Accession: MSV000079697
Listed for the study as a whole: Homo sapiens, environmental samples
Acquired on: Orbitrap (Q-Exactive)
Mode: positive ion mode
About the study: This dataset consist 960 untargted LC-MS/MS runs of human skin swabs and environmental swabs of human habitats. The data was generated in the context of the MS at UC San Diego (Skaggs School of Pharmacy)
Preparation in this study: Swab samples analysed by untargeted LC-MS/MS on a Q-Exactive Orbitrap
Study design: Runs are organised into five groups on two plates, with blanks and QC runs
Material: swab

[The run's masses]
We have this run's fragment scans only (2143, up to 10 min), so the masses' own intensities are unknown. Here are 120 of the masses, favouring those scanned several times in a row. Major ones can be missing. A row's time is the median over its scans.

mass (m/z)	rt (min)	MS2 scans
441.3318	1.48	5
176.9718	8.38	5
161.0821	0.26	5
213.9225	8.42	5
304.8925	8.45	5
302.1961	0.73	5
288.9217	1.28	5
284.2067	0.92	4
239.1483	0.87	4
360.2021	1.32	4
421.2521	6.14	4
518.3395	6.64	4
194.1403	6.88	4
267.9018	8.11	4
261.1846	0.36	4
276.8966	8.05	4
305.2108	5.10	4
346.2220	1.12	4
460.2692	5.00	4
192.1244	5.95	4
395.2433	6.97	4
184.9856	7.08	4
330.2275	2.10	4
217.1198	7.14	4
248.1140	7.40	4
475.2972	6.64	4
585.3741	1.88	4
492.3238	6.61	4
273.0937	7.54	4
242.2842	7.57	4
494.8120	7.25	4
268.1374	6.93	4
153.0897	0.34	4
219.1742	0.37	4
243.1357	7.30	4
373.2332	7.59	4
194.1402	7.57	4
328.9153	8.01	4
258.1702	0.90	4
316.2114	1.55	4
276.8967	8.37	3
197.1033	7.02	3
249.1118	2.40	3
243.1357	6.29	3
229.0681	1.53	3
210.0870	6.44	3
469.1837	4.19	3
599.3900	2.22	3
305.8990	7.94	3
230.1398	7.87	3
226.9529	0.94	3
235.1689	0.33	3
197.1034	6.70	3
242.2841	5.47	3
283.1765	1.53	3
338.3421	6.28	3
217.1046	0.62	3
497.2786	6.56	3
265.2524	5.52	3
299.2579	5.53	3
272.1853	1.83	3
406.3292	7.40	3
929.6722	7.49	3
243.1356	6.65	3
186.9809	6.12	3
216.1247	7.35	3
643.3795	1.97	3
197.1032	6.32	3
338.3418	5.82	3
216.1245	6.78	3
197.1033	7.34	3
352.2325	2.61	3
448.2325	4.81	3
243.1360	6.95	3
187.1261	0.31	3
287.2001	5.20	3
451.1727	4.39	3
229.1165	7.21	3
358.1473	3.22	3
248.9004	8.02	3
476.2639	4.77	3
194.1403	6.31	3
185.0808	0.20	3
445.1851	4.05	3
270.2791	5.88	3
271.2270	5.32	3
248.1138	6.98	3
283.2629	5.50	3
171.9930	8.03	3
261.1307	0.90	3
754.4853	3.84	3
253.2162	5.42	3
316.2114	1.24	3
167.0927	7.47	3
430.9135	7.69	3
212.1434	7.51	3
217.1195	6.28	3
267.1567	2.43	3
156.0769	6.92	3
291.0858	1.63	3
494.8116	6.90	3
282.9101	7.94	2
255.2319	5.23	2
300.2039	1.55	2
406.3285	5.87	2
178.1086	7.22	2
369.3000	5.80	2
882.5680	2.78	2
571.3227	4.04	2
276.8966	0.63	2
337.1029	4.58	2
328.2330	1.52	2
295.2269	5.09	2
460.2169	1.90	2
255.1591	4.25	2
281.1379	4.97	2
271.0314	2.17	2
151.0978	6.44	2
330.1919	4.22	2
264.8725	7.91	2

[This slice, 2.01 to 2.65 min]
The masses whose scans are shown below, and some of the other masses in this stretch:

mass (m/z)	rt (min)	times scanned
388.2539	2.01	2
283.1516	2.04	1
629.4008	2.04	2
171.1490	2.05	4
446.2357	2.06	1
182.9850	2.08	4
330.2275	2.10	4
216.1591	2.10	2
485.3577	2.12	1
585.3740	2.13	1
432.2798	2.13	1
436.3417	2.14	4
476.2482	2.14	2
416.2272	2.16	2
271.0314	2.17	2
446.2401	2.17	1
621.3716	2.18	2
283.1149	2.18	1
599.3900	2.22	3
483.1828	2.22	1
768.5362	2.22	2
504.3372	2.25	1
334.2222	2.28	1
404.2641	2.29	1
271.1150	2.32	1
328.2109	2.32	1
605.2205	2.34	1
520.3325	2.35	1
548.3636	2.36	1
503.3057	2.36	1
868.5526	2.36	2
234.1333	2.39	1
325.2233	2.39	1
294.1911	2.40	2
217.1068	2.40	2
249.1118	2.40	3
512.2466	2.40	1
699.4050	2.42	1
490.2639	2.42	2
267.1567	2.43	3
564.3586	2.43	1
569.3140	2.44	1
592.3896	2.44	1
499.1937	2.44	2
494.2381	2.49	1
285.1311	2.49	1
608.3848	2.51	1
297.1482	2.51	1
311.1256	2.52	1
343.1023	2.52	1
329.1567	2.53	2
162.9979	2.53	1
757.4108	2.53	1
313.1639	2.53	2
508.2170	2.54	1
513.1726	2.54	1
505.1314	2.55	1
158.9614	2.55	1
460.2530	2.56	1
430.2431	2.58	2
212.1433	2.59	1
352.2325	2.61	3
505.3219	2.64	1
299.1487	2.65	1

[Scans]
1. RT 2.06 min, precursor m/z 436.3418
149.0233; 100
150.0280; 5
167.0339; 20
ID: Ion C26H46NO4+, likely [M+NH4]+ of C26H42O4; structure open. Estimated probability 0.84. Class: Benzene and substituted derivatives.
Candidates for C26H42O4 [M+NH4]+, with the chance of each: Dinonyl phthalate, CCCCCCCCCOC(=O)c1ccccc1C(=O)OCCCCCCCCC: 10%; dinonan-2-yl benzene-1,3-dicarboxylate, CCCCCCCC(C)OC(=O)c1cccc(C(=O)OC(C)CCCCCCC)c1: 3%; Di(2,6-dimethyl-4-heptyl) phthalate, CC(C)CC(CC(C)C)OC(=O)c1ccccc1C(=O)OC(CC(C)C)CC(C)C: 3%; other: 84%
Peak assignments: 167.0339 C8H7O4+; 149.0233 C8H5O3+

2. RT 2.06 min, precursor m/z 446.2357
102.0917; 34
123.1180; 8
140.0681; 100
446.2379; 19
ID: By mass alone: 102.0917 C5H12NO+. No formula scored well. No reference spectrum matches.

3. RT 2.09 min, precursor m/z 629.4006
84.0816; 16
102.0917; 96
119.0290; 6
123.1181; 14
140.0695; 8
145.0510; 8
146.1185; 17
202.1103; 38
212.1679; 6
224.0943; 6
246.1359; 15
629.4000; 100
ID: Best ion formula, uncertain: C32H57N2O10+. Estimated probability 0.60.
Candidates for C32H56N2O10 [M+H]+, with the chance of each: CC1(C)CC(OC(=O)CCC(=O)OCCOC(=O)CCC(=O)OC2CC(C)(C)N(CCO)C(C)(C)C2)CC(C)(C)N1CCO (in silico): 14%; other: 86%
Peak assignments: 629.4000 C32H57N2O10+ (precursor); 202.1103 C12H14N2O+•; 146.1185 C7H16NO2+; 123.1181 C9H15+; 102.0917 C5H12NO+; 84.0816 C5H10N+

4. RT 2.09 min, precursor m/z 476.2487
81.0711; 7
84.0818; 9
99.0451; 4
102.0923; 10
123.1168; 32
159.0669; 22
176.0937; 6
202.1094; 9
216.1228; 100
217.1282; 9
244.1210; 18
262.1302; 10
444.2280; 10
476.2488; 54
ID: The ion is C22H38NO10+. This scan alone may not settle the call. Estimated probability 0.91.
Peak assignments: 476.2488 C22H38NO10+ (precursor); 262.1302 C11H20NO6+; 216.1228 C10H18NO4+; 123.1168 C9H15+; 99.0451 C5H7O2+; 81.0711 C6H9+

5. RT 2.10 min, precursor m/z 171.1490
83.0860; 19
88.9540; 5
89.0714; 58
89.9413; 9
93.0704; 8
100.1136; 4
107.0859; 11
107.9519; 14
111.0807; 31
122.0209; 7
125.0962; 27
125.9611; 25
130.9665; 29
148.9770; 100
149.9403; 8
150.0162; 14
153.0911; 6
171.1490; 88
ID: Best ion formula, uncertain: C9H19N2O+.

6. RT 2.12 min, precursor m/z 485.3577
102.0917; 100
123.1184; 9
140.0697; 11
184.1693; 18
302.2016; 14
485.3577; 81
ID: Ion C26H49N2O6+, likely [M+H]+ of C26H48N2O6; structure open. This scan alone may not settle the call. Estimated probability 0.73.
Candidates for C26H48N2O6 [M+H]+, with the chance of each: CC1(C)CC(OC(=O)CCC(=O)OC2CC(C)(C)N(CCO)C(C)(C)C2)CC(C)(C)N1CCO: 25%; other: 75%
Peak assignments: 485.3577 C26H49N2O6+ (precursor); 184.1693 C11H22NO+; 102.0917 C5H12NO+

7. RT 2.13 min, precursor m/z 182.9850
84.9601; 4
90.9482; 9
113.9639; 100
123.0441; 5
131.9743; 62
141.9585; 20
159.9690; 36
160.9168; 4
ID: Likely inorganic or metal-containing ion. Estimated probability 0.80.

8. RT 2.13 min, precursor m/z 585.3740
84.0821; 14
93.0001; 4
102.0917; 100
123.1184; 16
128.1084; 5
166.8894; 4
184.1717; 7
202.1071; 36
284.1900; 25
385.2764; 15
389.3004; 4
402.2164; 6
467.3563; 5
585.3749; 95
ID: Best ion formula, uncertain: C30H53N2O9+. Another ion of the same compound would help confirm this. Estimated probability 0.59.
Peak assignments: 585.3749 C30H53N2O9+ (precursor); 284.1900 C18H24N2O+•; 202.1071 C9H16NO4+; 102.0917 C5H12NO+

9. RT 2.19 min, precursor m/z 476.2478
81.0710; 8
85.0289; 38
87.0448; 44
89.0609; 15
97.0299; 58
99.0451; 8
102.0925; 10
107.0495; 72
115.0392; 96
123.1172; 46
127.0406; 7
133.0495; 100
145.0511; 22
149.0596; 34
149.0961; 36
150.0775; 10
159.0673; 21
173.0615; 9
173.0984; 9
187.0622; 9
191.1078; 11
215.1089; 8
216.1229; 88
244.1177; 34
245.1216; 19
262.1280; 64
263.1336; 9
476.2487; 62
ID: The ion is C22H38NO10+. Estimated probability 0.93.
Peak assignments: 476.2487 C22H38NO10+ (precursor); 245.1216 C18H15N+•; 244.1177 C11H18NO5+; 216.1229 C10H18NO4+; 191.1078 C12H15O2+; 159.0673 C10H9NO+•; 150.0775 C5H12NO4+; 149.0961 C10H13O+; 149.0596 C9H9O2+; 133.0495 C5H9O4+; 123.1172 C9H15+; 115.0392 C5H7O3+; 107.0495 C7H7O+; 99.0451 C5H7O2+; 89.0609 C4H9O2+; 87.0448 C4H7O2+; 85.0289 C4H5O2+; 81.0710 C6H9+

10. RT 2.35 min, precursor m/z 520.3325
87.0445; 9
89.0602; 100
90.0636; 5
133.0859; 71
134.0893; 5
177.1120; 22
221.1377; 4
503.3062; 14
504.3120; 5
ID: Putatively undecaethylene glycol (C22H46O12, [M+NH4]+): OCCOCCOCCOCCOCCOCCOCCOCCOCCOCCOCCO.
Peak assignments: 503.3062 C22H47O12+; 177.1120 C8H17O4+; 133.0859 C6H13O3+; 89.0602 C4H9O2+; 87.0445 C4H7O2+

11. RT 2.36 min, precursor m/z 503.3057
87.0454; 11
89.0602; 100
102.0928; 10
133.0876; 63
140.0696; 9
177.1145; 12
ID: Elutes with scan 10, and together they fit one molecule, C22H46O12, as [M+NH4]+ there and [M+H]+ here. That would make the ion C22H47O12+.
Candidates for C22H46O12 [M+H]+, with the chance of each: undecaethylene glycol, OCCOCCOCCOCCOCCOCCOCCOCCOCCOCCOCCO: 50%; other: 50%
Peak assignments: 89.0602 C4H9O2+

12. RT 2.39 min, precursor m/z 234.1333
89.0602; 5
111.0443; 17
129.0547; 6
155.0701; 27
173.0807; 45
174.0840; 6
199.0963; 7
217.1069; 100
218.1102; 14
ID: The ion is C10H20NO5+. Estimated probability 1.00.
Peak assignments: 217.1069 C10H17O5+; 199.0963 C10H15O4+; 173.0807 C8H13O4+; 155.0701 C8H11O3+; 129.0547 C6H9O3+; 111.0443 C6H7O2+; 89.0602 C4H9O2+

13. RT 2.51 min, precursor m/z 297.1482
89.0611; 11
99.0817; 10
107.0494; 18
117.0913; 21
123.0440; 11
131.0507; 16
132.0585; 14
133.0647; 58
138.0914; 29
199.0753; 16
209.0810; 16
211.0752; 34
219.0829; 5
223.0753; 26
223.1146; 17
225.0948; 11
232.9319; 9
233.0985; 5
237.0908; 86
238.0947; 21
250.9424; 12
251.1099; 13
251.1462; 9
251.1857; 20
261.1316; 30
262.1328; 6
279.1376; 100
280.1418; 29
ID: The ion is C19H21O3+. Possibly formed in the source.

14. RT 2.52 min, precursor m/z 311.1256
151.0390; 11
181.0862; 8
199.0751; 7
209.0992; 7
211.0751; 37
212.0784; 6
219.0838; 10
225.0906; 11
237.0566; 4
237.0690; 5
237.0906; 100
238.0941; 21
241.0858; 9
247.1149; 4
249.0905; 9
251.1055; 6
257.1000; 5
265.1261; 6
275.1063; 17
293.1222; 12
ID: Neutral losses: 2 H2O to 275.1063. By mass alone: 151.0390 C8H7O3+. No formula scored well. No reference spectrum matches.

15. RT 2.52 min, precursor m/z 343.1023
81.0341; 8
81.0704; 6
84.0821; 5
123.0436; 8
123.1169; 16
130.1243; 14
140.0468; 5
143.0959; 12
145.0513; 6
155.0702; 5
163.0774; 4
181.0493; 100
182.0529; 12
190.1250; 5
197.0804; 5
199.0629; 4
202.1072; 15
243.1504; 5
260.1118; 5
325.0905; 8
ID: Ion C15H19O9+, likely [M+H]+ of C15H18O9; structure open. Estimated probability 0.82.
Peak assignments: 197.0804 C10H13O4+; 181.0493 C9H9O4+; 155.0702 C8H11O3+; 123.1169 C9H15+; 123.0436 C7H7O2+; 81.0704 C6H9+; 81.0341 C5H5O+

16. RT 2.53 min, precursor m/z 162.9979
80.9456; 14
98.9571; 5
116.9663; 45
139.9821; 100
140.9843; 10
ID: Likely inorganic or metal-containing ion. Estimated probability 0.80.

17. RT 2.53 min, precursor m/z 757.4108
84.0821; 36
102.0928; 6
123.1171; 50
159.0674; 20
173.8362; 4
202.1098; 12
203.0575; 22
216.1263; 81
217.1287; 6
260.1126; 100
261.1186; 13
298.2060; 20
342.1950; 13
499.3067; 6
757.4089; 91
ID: By mass alone: 159.0674 C8H7N4+, 123.1171 C9H15+. No formula scored well. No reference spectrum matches.

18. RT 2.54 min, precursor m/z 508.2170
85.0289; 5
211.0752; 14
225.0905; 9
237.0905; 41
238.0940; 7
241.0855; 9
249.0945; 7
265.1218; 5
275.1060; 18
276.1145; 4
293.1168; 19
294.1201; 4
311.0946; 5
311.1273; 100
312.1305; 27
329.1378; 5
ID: Ion C25H34NO10+, likely [M+NH4]+ of C25H30O10; structure open.

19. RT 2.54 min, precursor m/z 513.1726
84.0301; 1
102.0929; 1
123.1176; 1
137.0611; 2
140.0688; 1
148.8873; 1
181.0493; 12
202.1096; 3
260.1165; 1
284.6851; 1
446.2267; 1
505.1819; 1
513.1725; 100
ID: Elutes with scan 18, and together they fit one molecule, C25H30O10, as [M+NH4]+ there and [M+Na]+ here. So this ion is probably C25H30NaO10+.
Peak assignments: 513.1725 C25H30NaO10+ (precursor); 181.0493 C9H9O4+; 137.0611 C8H9O2+; 123.1176 C9H15+

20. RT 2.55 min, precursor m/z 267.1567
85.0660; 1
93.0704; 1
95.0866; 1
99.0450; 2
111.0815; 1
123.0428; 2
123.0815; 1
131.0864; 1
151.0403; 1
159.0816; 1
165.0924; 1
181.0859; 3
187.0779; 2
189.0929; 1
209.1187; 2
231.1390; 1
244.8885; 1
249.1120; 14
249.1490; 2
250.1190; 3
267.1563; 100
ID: The ion is C13H24NaO4+.

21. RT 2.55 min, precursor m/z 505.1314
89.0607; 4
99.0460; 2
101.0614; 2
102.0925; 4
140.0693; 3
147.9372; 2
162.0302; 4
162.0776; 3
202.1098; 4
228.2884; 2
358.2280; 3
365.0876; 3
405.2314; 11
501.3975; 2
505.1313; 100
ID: The ion is C22H26NaO12+. This scan alone may not settle the call.

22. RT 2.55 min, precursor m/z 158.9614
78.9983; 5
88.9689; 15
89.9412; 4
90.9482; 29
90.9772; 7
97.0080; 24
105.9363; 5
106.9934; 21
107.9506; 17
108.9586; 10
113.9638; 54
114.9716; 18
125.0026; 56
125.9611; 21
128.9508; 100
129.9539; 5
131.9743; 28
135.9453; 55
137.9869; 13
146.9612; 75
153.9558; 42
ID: Likely salt cluster ion. Estimated probability 0.80.

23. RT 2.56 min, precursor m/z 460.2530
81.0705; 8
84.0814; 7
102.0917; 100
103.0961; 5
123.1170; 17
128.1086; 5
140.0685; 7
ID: Best ion formula, uncertain: C22H38NO9+. This scan alone may not settle the call. Estimated probability 0.65.
Candidates for C22H37NO9 [M+H]+, with the chance of each: COC(=O)CCC(=O)OCCOC(=O)CCC(=O)OCCN1C(C)(C)CC(O)CC1(C)C (in silico): 11%; other: 89%
Peak assignments: 123.1170 C9H15+; 102.0917 C5H12NO+; 84.0814 C5H10N+; 81.0705 C6H9+

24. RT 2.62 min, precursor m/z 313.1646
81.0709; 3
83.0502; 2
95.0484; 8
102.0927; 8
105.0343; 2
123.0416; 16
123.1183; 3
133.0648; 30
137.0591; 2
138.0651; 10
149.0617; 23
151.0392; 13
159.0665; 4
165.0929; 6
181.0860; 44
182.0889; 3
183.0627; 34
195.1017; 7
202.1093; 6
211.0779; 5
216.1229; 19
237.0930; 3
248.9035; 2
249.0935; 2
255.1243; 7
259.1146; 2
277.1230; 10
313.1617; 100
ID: By mass alone: 159.0665 C8H7N4+, 133.0648 C9H9O+. No formula scored well. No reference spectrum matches.

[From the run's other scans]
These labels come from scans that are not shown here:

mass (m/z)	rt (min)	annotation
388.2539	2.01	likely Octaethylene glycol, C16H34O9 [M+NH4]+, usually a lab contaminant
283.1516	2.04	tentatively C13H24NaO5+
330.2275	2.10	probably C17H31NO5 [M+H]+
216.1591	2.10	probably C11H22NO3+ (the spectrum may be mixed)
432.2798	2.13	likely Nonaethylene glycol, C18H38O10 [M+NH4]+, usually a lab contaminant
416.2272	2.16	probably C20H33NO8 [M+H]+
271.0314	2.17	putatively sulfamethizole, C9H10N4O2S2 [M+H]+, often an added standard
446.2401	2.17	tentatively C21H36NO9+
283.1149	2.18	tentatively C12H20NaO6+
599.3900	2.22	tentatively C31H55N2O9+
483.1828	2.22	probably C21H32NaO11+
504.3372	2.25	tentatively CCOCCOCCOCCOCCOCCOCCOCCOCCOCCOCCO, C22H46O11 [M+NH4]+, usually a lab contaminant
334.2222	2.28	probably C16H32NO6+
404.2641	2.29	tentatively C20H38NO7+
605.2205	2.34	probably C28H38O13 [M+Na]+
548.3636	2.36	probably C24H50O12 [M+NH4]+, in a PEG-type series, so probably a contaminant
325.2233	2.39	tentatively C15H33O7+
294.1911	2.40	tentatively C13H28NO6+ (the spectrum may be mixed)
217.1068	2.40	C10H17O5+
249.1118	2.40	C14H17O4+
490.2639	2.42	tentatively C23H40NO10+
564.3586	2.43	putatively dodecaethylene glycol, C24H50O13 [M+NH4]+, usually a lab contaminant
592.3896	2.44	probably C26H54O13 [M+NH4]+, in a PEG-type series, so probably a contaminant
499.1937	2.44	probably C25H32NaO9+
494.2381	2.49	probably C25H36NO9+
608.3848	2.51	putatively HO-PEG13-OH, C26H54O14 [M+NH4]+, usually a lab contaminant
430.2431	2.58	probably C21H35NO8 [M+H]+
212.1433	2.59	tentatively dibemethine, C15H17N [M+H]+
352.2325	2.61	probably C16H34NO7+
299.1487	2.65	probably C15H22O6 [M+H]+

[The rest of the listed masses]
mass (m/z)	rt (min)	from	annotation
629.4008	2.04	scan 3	tentatively C32H57N2O10+
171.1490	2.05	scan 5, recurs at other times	tentatively C9H19N2O+ (perhaps background, or a peak's tail)
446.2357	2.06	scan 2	unlabelled
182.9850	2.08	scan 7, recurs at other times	probably an inorganic or metal-containing ion (perhaps background, or a peak's tail)
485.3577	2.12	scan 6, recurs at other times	probably C26H48N2O6 [M+H]+ (perhaps background, or a peak's tail)
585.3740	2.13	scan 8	tentatively C30H53N2O9+
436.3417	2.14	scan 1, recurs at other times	probably C26H42O4 [M+NH4]+ (perhaps background, or a peak's tail)
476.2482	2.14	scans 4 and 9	probably C22H38NO10+
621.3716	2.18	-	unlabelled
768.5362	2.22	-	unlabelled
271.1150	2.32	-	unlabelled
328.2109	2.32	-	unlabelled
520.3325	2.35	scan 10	putatively undecaethylene glycol, C22H46O12 [M+NH4]+, usually a lab contaminant
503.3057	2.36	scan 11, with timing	probably [M+H]+ of the molecule that gives 520.3325 (putatively undecaethylene glycol), usually a lab contaminant
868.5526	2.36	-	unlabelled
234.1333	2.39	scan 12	C10H20NO5+
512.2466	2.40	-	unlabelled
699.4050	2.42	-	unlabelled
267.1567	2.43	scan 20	probably C13H24NaO4+
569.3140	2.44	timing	probably [M+Na]+ of the molecule that gives 564.3586 (putatively dodecaethylene glycol), usually a lab contaminant
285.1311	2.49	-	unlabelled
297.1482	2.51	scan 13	probably C19H21O3+
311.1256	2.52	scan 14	unlabelled
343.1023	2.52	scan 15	probably C15H18O9 [M+H]+
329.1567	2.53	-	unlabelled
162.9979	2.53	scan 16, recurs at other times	probably an inorganic or metal-containing ion (perhaps background, or a peak's tail)
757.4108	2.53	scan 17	unlabelled
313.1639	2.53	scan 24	unlabelled
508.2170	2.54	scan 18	probably C25H30O10 [M+NH4]+
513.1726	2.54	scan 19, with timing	probably [M+Na]+ of the molecule that gives 508.2170 (C25H30O10)
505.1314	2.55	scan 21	probably C22H26NaO12+
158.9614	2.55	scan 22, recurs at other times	probably a salt cluster ion (perhaps background, or a peak's tail)
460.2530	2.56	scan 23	tentatively C22H38NO9+
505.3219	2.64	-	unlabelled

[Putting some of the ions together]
- At 2.35 min, 2 masses probably come from one molecule, putatively undecaethylene glycol (C22H46O12), usually a lab contaminant: 520.3325 [M+NH4]+ and 503.3057 [M+H]+.
- At 2.43 min, 2 masses probably come from one molecule, putatively dodecaethylene glycol (C24H50O13), usually a lab contaminant: 564.3586 [M+NH4]+ and 569.3140 [M+Na]+.
- At 2.54 min, 2 masses probably come from one molecule, C25H30O10: 508.2170 [M+NH4]+ and 513.1726 [M+Na]+.